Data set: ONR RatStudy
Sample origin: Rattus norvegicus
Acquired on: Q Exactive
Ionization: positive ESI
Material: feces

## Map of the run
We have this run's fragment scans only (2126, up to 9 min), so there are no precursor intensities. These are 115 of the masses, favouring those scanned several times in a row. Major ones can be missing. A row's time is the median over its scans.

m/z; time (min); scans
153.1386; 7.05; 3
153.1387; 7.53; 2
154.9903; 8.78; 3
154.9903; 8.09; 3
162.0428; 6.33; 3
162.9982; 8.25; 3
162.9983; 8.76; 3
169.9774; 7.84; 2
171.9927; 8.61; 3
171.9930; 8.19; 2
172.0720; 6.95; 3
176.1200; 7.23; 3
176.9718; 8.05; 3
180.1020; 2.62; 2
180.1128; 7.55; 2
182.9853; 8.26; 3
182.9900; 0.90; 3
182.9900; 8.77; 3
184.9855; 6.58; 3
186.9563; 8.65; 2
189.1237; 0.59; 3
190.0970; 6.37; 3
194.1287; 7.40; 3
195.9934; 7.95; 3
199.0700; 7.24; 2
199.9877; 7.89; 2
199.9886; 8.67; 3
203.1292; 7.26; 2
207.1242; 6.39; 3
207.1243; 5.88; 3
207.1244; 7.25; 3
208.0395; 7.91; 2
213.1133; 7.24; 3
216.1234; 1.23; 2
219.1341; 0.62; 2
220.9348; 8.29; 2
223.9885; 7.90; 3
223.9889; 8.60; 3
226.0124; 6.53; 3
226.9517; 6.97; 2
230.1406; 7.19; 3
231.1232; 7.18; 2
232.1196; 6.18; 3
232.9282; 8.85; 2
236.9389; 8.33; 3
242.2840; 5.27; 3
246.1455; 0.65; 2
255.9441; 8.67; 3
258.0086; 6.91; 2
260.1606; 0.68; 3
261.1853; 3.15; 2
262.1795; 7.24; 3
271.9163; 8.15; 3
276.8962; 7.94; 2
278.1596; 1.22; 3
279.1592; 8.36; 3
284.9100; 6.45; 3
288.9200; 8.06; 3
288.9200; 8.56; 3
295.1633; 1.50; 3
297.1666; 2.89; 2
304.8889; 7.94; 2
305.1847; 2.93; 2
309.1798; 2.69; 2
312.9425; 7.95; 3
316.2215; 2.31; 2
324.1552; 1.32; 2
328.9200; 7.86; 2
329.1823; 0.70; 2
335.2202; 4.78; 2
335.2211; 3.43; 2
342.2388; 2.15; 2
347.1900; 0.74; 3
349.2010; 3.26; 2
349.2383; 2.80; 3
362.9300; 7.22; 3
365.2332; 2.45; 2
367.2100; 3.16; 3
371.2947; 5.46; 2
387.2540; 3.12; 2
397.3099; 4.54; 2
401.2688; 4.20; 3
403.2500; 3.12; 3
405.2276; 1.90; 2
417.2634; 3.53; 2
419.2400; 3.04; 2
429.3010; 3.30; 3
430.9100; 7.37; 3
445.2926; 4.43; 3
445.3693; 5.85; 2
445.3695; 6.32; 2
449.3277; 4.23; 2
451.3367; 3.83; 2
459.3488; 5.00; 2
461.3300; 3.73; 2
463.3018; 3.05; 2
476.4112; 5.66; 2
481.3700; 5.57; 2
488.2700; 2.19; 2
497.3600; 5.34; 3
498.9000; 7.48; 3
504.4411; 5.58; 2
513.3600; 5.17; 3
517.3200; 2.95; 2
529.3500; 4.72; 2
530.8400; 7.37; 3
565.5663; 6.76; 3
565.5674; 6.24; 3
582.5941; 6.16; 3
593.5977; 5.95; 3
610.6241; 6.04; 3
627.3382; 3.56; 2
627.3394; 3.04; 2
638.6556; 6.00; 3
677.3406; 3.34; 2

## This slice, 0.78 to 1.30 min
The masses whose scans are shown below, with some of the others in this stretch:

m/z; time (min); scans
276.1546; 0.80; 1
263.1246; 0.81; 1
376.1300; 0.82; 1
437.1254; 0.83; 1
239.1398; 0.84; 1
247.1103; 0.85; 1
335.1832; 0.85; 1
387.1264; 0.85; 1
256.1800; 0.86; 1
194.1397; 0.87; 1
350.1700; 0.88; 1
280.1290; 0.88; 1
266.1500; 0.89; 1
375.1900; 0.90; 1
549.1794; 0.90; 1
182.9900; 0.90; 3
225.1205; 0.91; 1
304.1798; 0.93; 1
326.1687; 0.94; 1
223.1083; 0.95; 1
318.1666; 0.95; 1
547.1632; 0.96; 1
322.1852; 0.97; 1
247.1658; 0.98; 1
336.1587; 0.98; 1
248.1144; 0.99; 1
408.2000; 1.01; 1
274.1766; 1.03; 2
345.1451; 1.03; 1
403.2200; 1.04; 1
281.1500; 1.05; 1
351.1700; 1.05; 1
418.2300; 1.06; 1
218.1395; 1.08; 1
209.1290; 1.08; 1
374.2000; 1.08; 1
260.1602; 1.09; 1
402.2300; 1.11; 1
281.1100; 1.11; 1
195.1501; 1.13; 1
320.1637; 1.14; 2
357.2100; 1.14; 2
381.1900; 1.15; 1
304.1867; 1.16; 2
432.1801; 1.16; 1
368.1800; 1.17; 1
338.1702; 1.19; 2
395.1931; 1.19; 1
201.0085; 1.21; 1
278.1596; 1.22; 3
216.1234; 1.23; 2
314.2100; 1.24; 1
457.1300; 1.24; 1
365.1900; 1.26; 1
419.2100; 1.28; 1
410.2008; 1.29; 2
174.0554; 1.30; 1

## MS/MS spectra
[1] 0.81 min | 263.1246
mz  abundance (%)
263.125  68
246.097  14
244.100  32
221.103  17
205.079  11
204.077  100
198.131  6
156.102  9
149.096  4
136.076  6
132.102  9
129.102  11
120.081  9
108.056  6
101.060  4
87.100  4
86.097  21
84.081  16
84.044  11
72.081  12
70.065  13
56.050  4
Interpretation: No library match. Formula: undetermined. Neutral losses: NH3 to 246.097. Fragments with one fitting formula: 86.097 C5H12N+, 84.081 C5H10N+, 84.044 C4H6NO+, 72.081 C4H10N+, 70.065 C4H8N+. Possible markers: 86.097 (leucine or isoleucine immonium), 84.081 (lysine or pipecolate immonium).

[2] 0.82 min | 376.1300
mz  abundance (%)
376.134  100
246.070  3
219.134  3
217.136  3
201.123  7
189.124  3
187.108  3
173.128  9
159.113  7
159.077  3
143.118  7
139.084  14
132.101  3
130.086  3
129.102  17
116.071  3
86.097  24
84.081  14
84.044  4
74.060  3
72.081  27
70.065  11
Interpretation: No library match. Formula: undetermined. Fragments with one fitting formula: 116.071 C5H10NO2+, 86.097 C5H12N+, 84.081 C5H10N+, 84.044 C4H6NO+, 74.060 C3H8NO+, 72.081 C4H10N+, 70.065 C4H8N+. Possible markers: 86.097 (leucine or isoleucine immonium), 84.081 (lysine or pipecolate immonium), 70.065 (proline immonium).

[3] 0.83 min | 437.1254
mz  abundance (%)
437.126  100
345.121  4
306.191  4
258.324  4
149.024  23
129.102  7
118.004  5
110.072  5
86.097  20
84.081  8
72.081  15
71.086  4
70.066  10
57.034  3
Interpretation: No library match. Formula: undetermined. Fragments with one fitting formula: 86.097 C5H12N+, 84.081 C5H10N+, 72.081 C4H10N+, 71.086 C5H11+, 70.066 C4H8N+, 57.034 C3H5O+. Possible markers: 86.097 (leucine or isoleucine immonium), 84.081 (lysine or pipecolate immonium), 70.066 (proline immonium).

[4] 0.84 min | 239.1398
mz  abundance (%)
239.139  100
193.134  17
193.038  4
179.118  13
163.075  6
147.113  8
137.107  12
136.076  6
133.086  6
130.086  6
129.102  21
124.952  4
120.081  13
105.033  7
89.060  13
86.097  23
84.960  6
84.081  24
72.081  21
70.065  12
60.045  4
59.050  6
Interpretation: Tentative composition C12H19N2O3+. This scan alone may not settle the call.
Peak assignments:
m/z 59.050 C3H7O+
m/z 60.045 C2H6NO+
m/z 70.065 C4H8N+
m/z 72.081 C4H10N+
m/z 84.081 C5H10N+
m/z 86.097 C5H12N+
m/z 105.033 C7H5O+
m/z 120.081 C8H10N+
m/z 129.102 C6H13N2O+
m/z 130.086 C6H12NO2+
m/z 136.076 C8H10NO+
m/z 137.107 C8H13N2+
m/z 147.113 C6H15N2O2+ loss of C6H4O
m/z 163.075 C10H11O2+ loss of C2H8N2O
m/z 179.118 C10H15N2O+ loss of C2H4O2
m/z 193.134 C11H17N2O+ loss of CH2O2
m/z 239.139 precursor

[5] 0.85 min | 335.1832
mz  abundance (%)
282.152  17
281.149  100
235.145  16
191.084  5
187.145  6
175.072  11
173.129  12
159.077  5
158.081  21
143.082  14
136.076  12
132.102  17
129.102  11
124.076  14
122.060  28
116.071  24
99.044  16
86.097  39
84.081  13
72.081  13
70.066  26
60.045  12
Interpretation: Tentative composition C14H27N2O7+.
Peak assignments:
m/z 60.045 C2H6NO+
m/z 70.066 C4H8N+
m/z 72.081 C4H10N+
m/z 84.081 C5H10N+
m/z 86.097 C5H12N+
m/z 99.044 C5H7O2+
m/z 116.071 C5H10NO2+
m/z 122.060 C7H8NO+
m/z 124.076 C7H10NO+
m/z 129.102 C6H13N2O+
m/z 132.102 C6H14NO2+
m/z 136.076 C8H10NO+
m/z 143.082 C6H11N2O2+
m/z 158.081 C7H12NO3+
m/z 159.077 C6H11N2O3+
m/z 173.129 C8H17N2O2+
m/z 175.072 C6H11N2O4+
m/z 187.145 C9H19N2O2+
m/z 235.145 C13H19N2O2+
m/z 281.149 C14H21N2O4+ loss of 3 H2O

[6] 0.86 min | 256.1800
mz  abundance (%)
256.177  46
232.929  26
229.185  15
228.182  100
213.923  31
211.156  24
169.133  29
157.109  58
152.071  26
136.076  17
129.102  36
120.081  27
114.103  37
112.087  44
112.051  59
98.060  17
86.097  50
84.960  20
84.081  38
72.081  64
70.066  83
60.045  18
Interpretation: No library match. Formula: undetermined. Fragments with one fitting formula: 120.081 C8H10N+, 86.097 C5H12N+, 84.081 C5H10N+, 72.081 C4H10N+, 70.066 C4H8N+. Possible markers: 120.081 (phenylalanine immonium), 86.097 (leucine or isoleucine immonium), 84.081 (lysine or pipecolate immonium).

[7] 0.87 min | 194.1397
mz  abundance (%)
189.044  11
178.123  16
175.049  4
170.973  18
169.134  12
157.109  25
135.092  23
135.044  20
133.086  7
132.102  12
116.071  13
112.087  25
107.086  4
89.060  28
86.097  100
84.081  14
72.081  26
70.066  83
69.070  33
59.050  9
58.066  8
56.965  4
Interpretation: Ion C9H16N5+, likely [M+H]+ of C9H15N5; structure open. This scan alone may not settle the call.
Peak assignments:
m/z 58.066 C3H8N+
m/z 69.070 C5H9+
m/z 70.066 C4H8N+
m/z 72.081 C4H10N+
m/z 84.081 C5H10N+
m/z 86.097 C5H12N+
m/z 112.087 C5H10N3+ loss of C4H6N2
m/z 135.092 C8H11N2+ loss of CH5N3

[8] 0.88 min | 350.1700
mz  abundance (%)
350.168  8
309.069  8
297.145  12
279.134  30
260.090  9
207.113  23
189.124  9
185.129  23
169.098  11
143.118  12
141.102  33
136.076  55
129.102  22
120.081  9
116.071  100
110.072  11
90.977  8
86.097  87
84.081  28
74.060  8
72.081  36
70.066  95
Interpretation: Tentatively Ala-Tyr-Pro, CC(N)C(=O)NC(Cc1ccc(O)cc1)C(=O)N1CCCC1C(=O)O or a related isomer (C17H23N3O5, [M+H]+).
Peak assignments:
m/z 70.066 C4H8N+
m/z 72.081 C4H10N+
m/z 74.060 C3H8NO+
m/z 84.081 C5H10N+
m/z 86.097 C5H12N+
m/z 110.072 C5H8N3+
m/z 116.071 C5H10NO2+
m/z 120.081 C8H10N+
m/z 129.102 C6H13N2O+
m/z 136.076 C8H10NO+
m/z 141.102 C7H13N2O+
m/z 143.118 C7H15N2O+
m/z 169.098 C8H13N2O2+
m/z 185.129 C9H17N2O2+
m/z 189.124 C8H17N2O3+
m/z 207.113 C11H15N2O2+
m/z 279.134 C14H19N2O4+ loss of C3H5NO
m/z 297.145 C14H21N2O5+ loss of C3H3N
m/z 350.168 precursor
Structure candidates for C17H23N3O5 [M+H]+, most likely first:
Ala-Tyr-Pro, CC(N)C(=O)NC(Cc1ccc(O)cc1)C(=O)N1CCCC1C(=O)O: 0.11
Tyr-Ala-Pro, CC(NC(=O)C(N)Cc1ccc(O)cc1)C(=O)N1CCCC1C(=O)O: 0.09
not listed: 0.80

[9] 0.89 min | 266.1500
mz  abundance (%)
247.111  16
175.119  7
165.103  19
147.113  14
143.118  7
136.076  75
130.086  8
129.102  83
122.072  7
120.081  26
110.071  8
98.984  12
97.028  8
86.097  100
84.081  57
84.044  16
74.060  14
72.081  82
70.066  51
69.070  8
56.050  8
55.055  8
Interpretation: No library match. Candidate ion formulas, none certain: C13H20N3O3+ 0.45. Fragments with one fitting formula: 120.081 C8H10N+, 86.097 C5H12N+, 84.081 C5H10N+, 84.044 C4H6NO+, 74.060 C3H8NO+, 72.081 C4H10N+, 70.066 C4H8N+, 69.070 C5H9+, 56.050 C3H6N+, 55.055 C4H7+. Possible markers: 120.081 (phenylalanine immonium), 86.097 (leucine or isoleucine immonium), 84.081 (lysine or pipecolate immonium).

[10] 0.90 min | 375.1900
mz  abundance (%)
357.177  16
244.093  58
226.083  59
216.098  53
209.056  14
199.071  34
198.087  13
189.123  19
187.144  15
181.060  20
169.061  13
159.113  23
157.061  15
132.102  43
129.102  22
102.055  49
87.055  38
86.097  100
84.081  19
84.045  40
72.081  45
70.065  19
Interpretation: Tentatively Asn-Glu-Ile, CCC(C)C(NC(=O)C(CCC(=O)O)NC(=O)C(N)CC(N)=O)C(=O)O or a related isomer (C15H26N4O7, [M+H]+).
Peak assignments:
m/z 70.065 C4H8N+
m/z 72.081 C4H10N+
m/z 84.045 C4H6NO+
m/z 84.081 C5H10N+
m/z 86.097 C5H12N+
m/z 87.055 C3H7N2O+
m/z 102.055 C4H8NO2+
m/z 129.102 C6H13N2O+
m/z 132.102 C6H14NO2+
m/z 157.061 C6H9N2O3+
m/z 159.113 C7H15N2O2+
m/z 169.061 C7H9N2O3+
m/z 181.060 C8H9N2O3+
m/z 187.144 C9H19N2O2+
m/z 189.123 C8H17N2O3+
m/z 198.087 C8H12N3O3+
m/z 199.071 C8H11N2O4+
m/z 216.098 C8H14N3O4+
m/z 226.083 C9H12N3O4+
m/z 244.093 C9H14N3O5+
m/z 357.177 C15H25N4O6+ loss of H2O
Structure candidates for C15H26N4O7 [M+H]+, most likely first:
Asn-Glu-Ile, CCC(C)C(NC(=O)C(CCC(=O)O)NC(=O)C(N)CC(N)=O)C(=O)O: 0.34
Asn-Glu-Leu, CC(C)CC(NC(=O)C(CCC(=O)O)NC(=O)C(N)CC(N)=O)C(=O)O: 0.03
not listed: 0.63

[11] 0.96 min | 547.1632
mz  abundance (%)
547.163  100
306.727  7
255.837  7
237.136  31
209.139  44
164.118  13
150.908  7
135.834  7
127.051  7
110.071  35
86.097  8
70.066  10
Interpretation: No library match. Formula: undetermined. Fragments with one fitting formula: 164.118 C9H14N3+, 86.097 C5H12N+, 70.066 C4H8N+. Possible markers: 86.097 (leucine or isoleucine immonium), 70.066 (proline immonium).

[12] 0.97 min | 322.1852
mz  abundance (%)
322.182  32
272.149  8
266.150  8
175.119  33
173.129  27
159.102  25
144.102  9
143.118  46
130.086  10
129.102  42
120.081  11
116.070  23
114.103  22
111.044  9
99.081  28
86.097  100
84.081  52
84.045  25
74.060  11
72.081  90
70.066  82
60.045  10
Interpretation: Tentative composition C15H24N5O3+.
Peak assignments:
m/z 60.045 C2H6NO+
m/z 70.066 C4H8N+
m/z 72.081 C4H10N+
m/z 74.060 C3H8NO+
m/z 84.045 C4H6NO+
m/z 84.081 C5H10N+
m/z 86.097 C5H12N+
m/z 99.081 C6H11O+
m/z 111.044 C6H7O2+
m/z 114.103 C5H12N3+
m/z 116.070 C5H10NO2+
m/z 120.081 C8H10N+
m/z 129.102 C6H13N2O+
m/z 130.086 C6H12NO2+
m/z 143.118 C7H15N2O+
m/z 144.102 C7H14NO2+
m/z 159.102 C8H15O3+
m/z 173.129 C8H17N2O2+
m/z 175.119 C6H15N4O2+
m/z 266.150 C13H20N3O3+ loss of C2H4N2
m/z 272.149 C14H18N5O+
Structure candidates for C15H23N5O3 [M+H]+, most likely first:
N=C(N)NCCCC(NC(=O)C(N)Cc1ccccc1)C(=O)O: 0.11
not listed: 0.89

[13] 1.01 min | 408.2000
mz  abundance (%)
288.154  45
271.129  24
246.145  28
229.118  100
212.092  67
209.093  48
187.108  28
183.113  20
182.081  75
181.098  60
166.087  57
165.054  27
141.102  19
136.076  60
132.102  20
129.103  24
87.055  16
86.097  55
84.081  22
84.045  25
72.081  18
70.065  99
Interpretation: Ion C16H30N3O9+, likely [M+H]+ of C16H29N3O9; structure open.
Peak assignments:
m/z 70.065 C4H8N+
m/z 72.081 C4H10N+
m/z 84.045 C4H6NO+
m/z 84.081 C5H10N+
m/z 86.097 C5H12N+
m/z 87.055 C3H7N2O+
m/z 129.103 C6H13N2O+
m/z 132.102 C6H14NO2+
m/z 136.076 C8H10NO+
m/z 141.102 C7H13N2O+
m/z 165.054 C9H9O3+
m/z 166.087 C9H12NO2+
m/z 181.098 C9H13N2O2+
m/z 182.081 C9H12NO3+
m/z 183.113 C9H15N2O2+
m/z 187.108 C8H15N2O3+
m/z 209.093 C10H13N2O3+
m/z 212.092 C10H14NO4+
m/z 229.118 C10H17N2O4+
m/z 246.145 C10H20N3O4+
m/z 271.129 C12H19N2O5+
m/z 288.154 C12H22N3O5+

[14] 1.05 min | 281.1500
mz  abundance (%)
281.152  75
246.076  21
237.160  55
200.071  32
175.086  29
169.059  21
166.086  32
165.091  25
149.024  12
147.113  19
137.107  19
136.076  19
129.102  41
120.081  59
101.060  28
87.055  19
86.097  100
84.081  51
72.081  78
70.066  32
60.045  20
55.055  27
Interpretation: Ion C14H21N2O4+, likely [M+H]+ of C14H20N2O4; structure open.
Peak assignments:
m/z 55.055 C4H7+
m/z 60.045 C2H6NO+
m/z 70.066 C4H8N+
m/z 72.081 C4H10N+
m/z 84.081 C5H10N+
m/z 86.097 C5H12N+
m/z 87.055 C3H7N2O+
m/z 101.060 C5H9O2+
m/z 120.081 C8H10N+
m/z 129.102 C6H13N2O+
m/z 136.076 C8H10NO+
m/z 137.107 C8H13N2+
m/z 147.113 C6H15N2O2+
m/z 149.024 C8H5O3+
m/z 165.091 C10H13O2+
m/z 166.086 C9H12NO2+
m/z 175.086 C10H11N2O+
m/z 200.071 C12H10NO2+
m/z 237.160 C13H21N2O2+ loss of CO2
m/z 281.152 precursor

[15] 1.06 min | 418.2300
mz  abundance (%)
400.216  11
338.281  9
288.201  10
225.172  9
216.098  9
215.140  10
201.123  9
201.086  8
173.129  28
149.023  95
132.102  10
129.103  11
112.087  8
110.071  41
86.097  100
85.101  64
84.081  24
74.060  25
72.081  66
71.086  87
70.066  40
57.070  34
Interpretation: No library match. Formula: undetermined. Fragments with one fitting formula: 132.102 C6H14NO2+, 129.103 C6H13N2O+, 86.097 C5H12N+, 85.101 C6H13+, 84.081 C5H10N+, 74.060 C3H8NO+, 72.081 C4H10N+, 71.086 C5H11+, 70.066 C4H8N+, 57.070 C4H9+. Possible markers: 86.097 (leucine or isoleucine immonium), 84.081 (lysine or pipecolate immonium), 70.066 (proline immonium).

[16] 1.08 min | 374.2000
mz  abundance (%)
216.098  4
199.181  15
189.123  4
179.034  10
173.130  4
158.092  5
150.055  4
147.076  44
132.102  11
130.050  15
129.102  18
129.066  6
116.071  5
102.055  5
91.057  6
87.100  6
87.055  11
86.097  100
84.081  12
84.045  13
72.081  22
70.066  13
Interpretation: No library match. Formula: undetermined. Fragments with one fitting formula: 158.092 C6H12N3O2+, 130.050 C5H8NO3+, 129.066 C5H9N2O2+, 116.071 C5H10NO2+, 87.055 C3H7N2O+, 86.097 C5H12N+, 84.081 C5H10N+, 84.045 C4H6NO+, 72.081 C4H10N+, 70.066 C4H8N+. Possible markers: 86.097 (leucine or isoleucine immonium).

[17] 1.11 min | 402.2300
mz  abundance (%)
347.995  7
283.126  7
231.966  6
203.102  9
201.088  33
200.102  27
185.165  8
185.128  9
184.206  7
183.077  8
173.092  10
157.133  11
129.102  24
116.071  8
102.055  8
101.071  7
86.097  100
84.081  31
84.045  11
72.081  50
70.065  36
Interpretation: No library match. Formula: undetermined. Fragments with one fitting formula: 116.071 C5H10NO2+, 102.055 C4H8NO2+, 101.071 C4H9N2O+, 86.097 C5H12N+, 84.081 C5H10N+, 84.045 C4H6NO+, 72.081 C4H10N+, 70.065 C4H8N+. Possible markers: 86.097 (leucine or isoleucine immonium), 84.081 (lysine or pipecolate immonium), 70.065 (proline immonium).

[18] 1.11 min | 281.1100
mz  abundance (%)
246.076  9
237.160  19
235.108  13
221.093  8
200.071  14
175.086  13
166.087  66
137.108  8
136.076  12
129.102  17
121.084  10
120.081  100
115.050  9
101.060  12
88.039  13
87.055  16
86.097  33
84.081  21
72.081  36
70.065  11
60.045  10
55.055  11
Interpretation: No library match. Formula: undetermined. Fragments with one fitting formula: 137.108 C8H13N2+, 120.081 C8H10N+, 115.050 C4H7N2O2+, 88.039 C3H6NO2+, 87.055 C3H7N2O+, 86.097 C5H12N+, 84.081 C5H10N+, 72.081 C4H10N+, 70.065 C4H8N+, 60.045 C2H6NO+, 55.055 C4H7+. Possible markers: 120.081 (phenylalanine immonium), 86.097 (leucine or isoleucine immonium), 84.081 (lysine or pipecolate immonium).

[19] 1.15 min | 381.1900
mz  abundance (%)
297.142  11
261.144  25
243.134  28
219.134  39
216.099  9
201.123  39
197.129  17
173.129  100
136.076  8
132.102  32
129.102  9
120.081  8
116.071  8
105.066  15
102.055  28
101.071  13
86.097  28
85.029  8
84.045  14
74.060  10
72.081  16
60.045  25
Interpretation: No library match. Formula: undetermined. Fragments with one fitting formula: 120.081 C8H10N+, 116.071 C5H10NO2+, 102.055 C4H8NO2+, 101.071 C4H9N2O+, 86.097 C5H12N+, 85.029 C4H5O2+, 84.045 C4H6NO+, 74.060 C3H8NO+, 72.081 C4H10N+, 60.045 C2H6NO+. Possible markers: 86.097 (leucine or isoleucine immonium).

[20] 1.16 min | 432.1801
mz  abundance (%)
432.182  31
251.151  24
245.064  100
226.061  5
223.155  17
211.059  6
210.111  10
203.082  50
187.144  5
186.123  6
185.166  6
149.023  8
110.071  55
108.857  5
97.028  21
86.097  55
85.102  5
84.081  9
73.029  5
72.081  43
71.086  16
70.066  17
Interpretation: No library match. Candidate ion formulas, none certain: C18H30N3O7S+ 0.12. Fragments with one fitting formula: 86.097 C5H12N+, 85.102 C6H13+, 84.081 C5H10N+, 73.029 C3H5O2+, 72.081 C4H10N+, 71.086 C5H11+, 70.066 C4H8N+. Possible markers: 86.097 (leucine or isoleucine immonium), 70.066 (proline immonium).

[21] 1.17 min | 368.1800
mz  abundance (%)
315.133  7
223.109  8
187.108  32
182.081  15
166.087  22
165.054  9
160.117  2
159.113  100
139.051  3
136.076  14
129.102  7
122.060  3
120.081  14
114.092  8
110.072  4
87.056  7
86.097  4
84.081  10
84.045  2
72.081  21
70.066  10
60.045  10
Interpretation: Tentatively Ser-Val-Tyr, CC(C)C(NC(=O)C(N)CO)C(=O)NC(Cc1ccc(O)cc1)C(=O)O or a related isomer (C17H25N3O6, [M+H]+).
Peak assignments:
m/z 60.045 C2H6NO+
m/z 70.066 C4H8N+
m/z 72.081 C4H10N+
m/z 84.081 C5H10N+
m/z 87.056 C3H7N2O+
m/z 114.092 C6H12NO+
m/z 120.081 C8H10N+
m/z 129.102 C6H13N2O+
m/z 136.076 C8H10NO+
m/z 159.113 C7H15N2O2+
m/z 165.054 C9H9O3+
m/z 166.087 C9H12NO2+
m/z 182.081 C9H12NO3+
m/z 187.108 C8H15N2O3+
m/z 223.109 C11H15N2O3+
m/z 315.133 C17H19N2O4+ loss of 2 H2O + NH3
Structure candidates for C17H25N3O6 [M+H]+, most likely first:
Ser-Val-Tyr, CC(C)C(NC(=O)C(N)CO)C(=O)NC(Cc1ccc(O)cc1)C(=O)O: 0.28
Val-Ser-Tyr, CC(C)C(N)C(=O)NC(CO)C(=O)NC(Cc1ccc(O)cc1)C(=O)O: 0.05
not listed: 0.67

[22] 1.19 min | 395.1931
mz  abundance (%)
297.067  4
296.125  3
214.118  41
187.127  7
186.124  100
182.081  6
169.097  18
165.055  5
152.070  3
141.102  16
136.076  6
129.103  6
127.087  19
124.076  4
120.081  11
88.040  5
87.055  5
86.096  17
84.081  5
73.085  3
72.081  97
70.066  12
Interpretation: Tentatively Asn-Val-Tyr, CC(C)C(NC(=O)C(N)CC(N)=O)C(=O)NC(Cc1ccc(O)cc1)C(=O)O or a related isomer (C18H26N4O6, [M+H]+).
Peak assignments:
m/z 70.066 C4H8N+
m/z 72.081 C4H10N+
m/z 84.081 C5H10N+
m/z 86.096 C5H12N+
m/z 87.055 C3H7N2O+
m/z 88.040 C3H6NO2+
m/z 120.081 C8H10N+
m/z 124.076 C7H10NO+
m/z 127.087 C6H11N2O+
m/z 129.103 C6H13N2O+
m/z 136.076 C8H10NO+
m/z 141.102 C7H13N2O+
m/z 165.055 C9H9O3+
m/z 169.097 C8H13N2O2+
m/z 182.081 C9H12NO3+
m/z 186.124 C8H16N3O2+
m/z 214.118 C9H16N3O3+

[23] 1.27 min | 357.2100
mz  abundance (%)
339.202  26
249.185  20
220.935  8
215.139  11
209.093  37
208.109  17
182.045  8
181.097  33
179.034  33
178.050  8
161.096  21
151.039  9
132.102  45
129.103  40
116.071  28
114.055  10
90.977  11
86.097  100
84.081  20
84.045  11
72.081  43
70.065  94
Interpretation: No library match. Formula: undetermined. Fragments with one fitting formula: 116.071 C5H10NO2+, 114.055 C5H8NO2+, 86.097 C5H12N+, 84.081 C5H10N+, 84.045 C4H6NO+, 72.081 C4H10N+, 70.065 C4H8N+. Possible markers: 86.097 (leucine or isoleucine immonium), 84.081 (lysine or pipecolate immonium), 70.065 (proline immonium).

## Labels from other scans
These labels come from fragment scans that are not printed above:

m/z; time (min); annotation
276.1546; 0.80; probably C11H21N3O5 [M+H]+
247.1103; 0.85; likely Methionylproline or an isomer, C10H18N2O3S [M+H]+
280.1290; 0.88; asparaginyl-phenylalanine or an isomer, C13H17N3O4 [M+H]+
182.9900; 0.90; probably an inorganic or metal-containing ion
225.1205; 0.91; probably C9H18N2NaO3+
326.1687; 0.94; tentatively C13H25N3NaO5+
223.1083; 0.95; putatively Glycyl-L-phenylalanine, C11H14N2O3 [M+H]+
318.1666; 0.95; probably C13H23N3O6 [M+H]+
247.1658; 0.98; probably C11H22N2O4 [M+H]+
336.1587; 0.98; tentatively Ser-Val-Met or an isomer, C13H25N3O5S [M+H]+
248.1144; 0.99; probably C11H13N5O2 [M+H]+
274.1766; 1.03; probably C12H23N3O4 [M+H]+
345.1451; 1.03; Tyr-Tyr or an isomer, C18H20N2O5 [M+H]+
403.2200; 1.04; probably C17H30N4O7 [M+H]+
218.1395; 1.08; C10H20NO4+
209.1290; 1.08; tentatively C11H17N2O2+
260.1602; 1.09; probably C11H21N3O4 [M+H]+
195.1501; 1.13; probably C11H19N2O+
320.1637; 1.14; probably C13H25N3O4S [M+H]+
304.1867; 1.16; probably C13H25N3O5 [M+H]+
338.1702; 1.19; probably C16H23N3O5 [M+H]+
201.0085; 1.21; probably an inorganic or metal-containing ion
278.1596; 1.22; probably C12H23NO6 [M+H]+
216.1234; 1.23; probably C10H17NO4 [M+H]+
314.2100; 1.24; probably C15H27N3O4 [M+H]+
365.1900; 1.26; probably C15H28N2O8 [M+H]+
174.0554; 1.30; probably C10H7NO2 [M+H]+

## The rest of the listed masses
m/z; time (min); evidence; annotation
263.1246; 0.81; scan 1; unknown
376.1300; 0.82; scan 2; unknown
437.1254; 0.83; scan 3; unknown
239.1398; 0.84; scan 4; tentatively C12H19N2O3+
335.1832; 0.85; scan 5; tentatively C14H27N2O7+
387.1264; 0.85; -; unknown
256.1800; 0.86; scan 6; unknown
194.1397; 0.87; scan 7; probably C9H15N5 [M+H]+
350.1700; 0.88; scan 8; tentatively Ala-Tyr-Pro or an isomer, C17H23N3O5 [M+H]+
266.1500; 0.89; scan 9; unknown
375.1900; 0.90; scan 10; tentatively Asn-Glu-Ile or an isomer, C15H26N4O7 [M+H]+
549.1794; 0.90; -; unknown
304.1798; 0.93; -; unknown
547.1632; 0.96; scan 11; unknown
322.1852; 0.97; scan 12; tentatively C15H24N5O3+
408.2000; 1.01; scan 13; probably C16H29N3O9 [M+H]+
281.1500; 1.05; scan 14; probably C14H20N2O4 [M+H]+
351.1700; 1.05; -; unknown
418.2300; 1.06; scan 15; unknown
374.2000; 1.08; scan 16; unknown
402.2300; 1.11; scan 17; unknown
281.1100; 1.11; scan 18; unknown
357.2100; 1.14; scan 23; unknown
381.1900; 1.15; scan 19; unknown
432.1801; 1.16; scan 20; unknown
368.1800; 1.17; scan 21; tentatively Ser-Val-Tyr or an isomer, C17H25N3O6 [M+H]+
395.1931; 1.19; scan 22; tentatively Asn-Val-Tyr or an isomer, C18H26N4O6 [M+H]+
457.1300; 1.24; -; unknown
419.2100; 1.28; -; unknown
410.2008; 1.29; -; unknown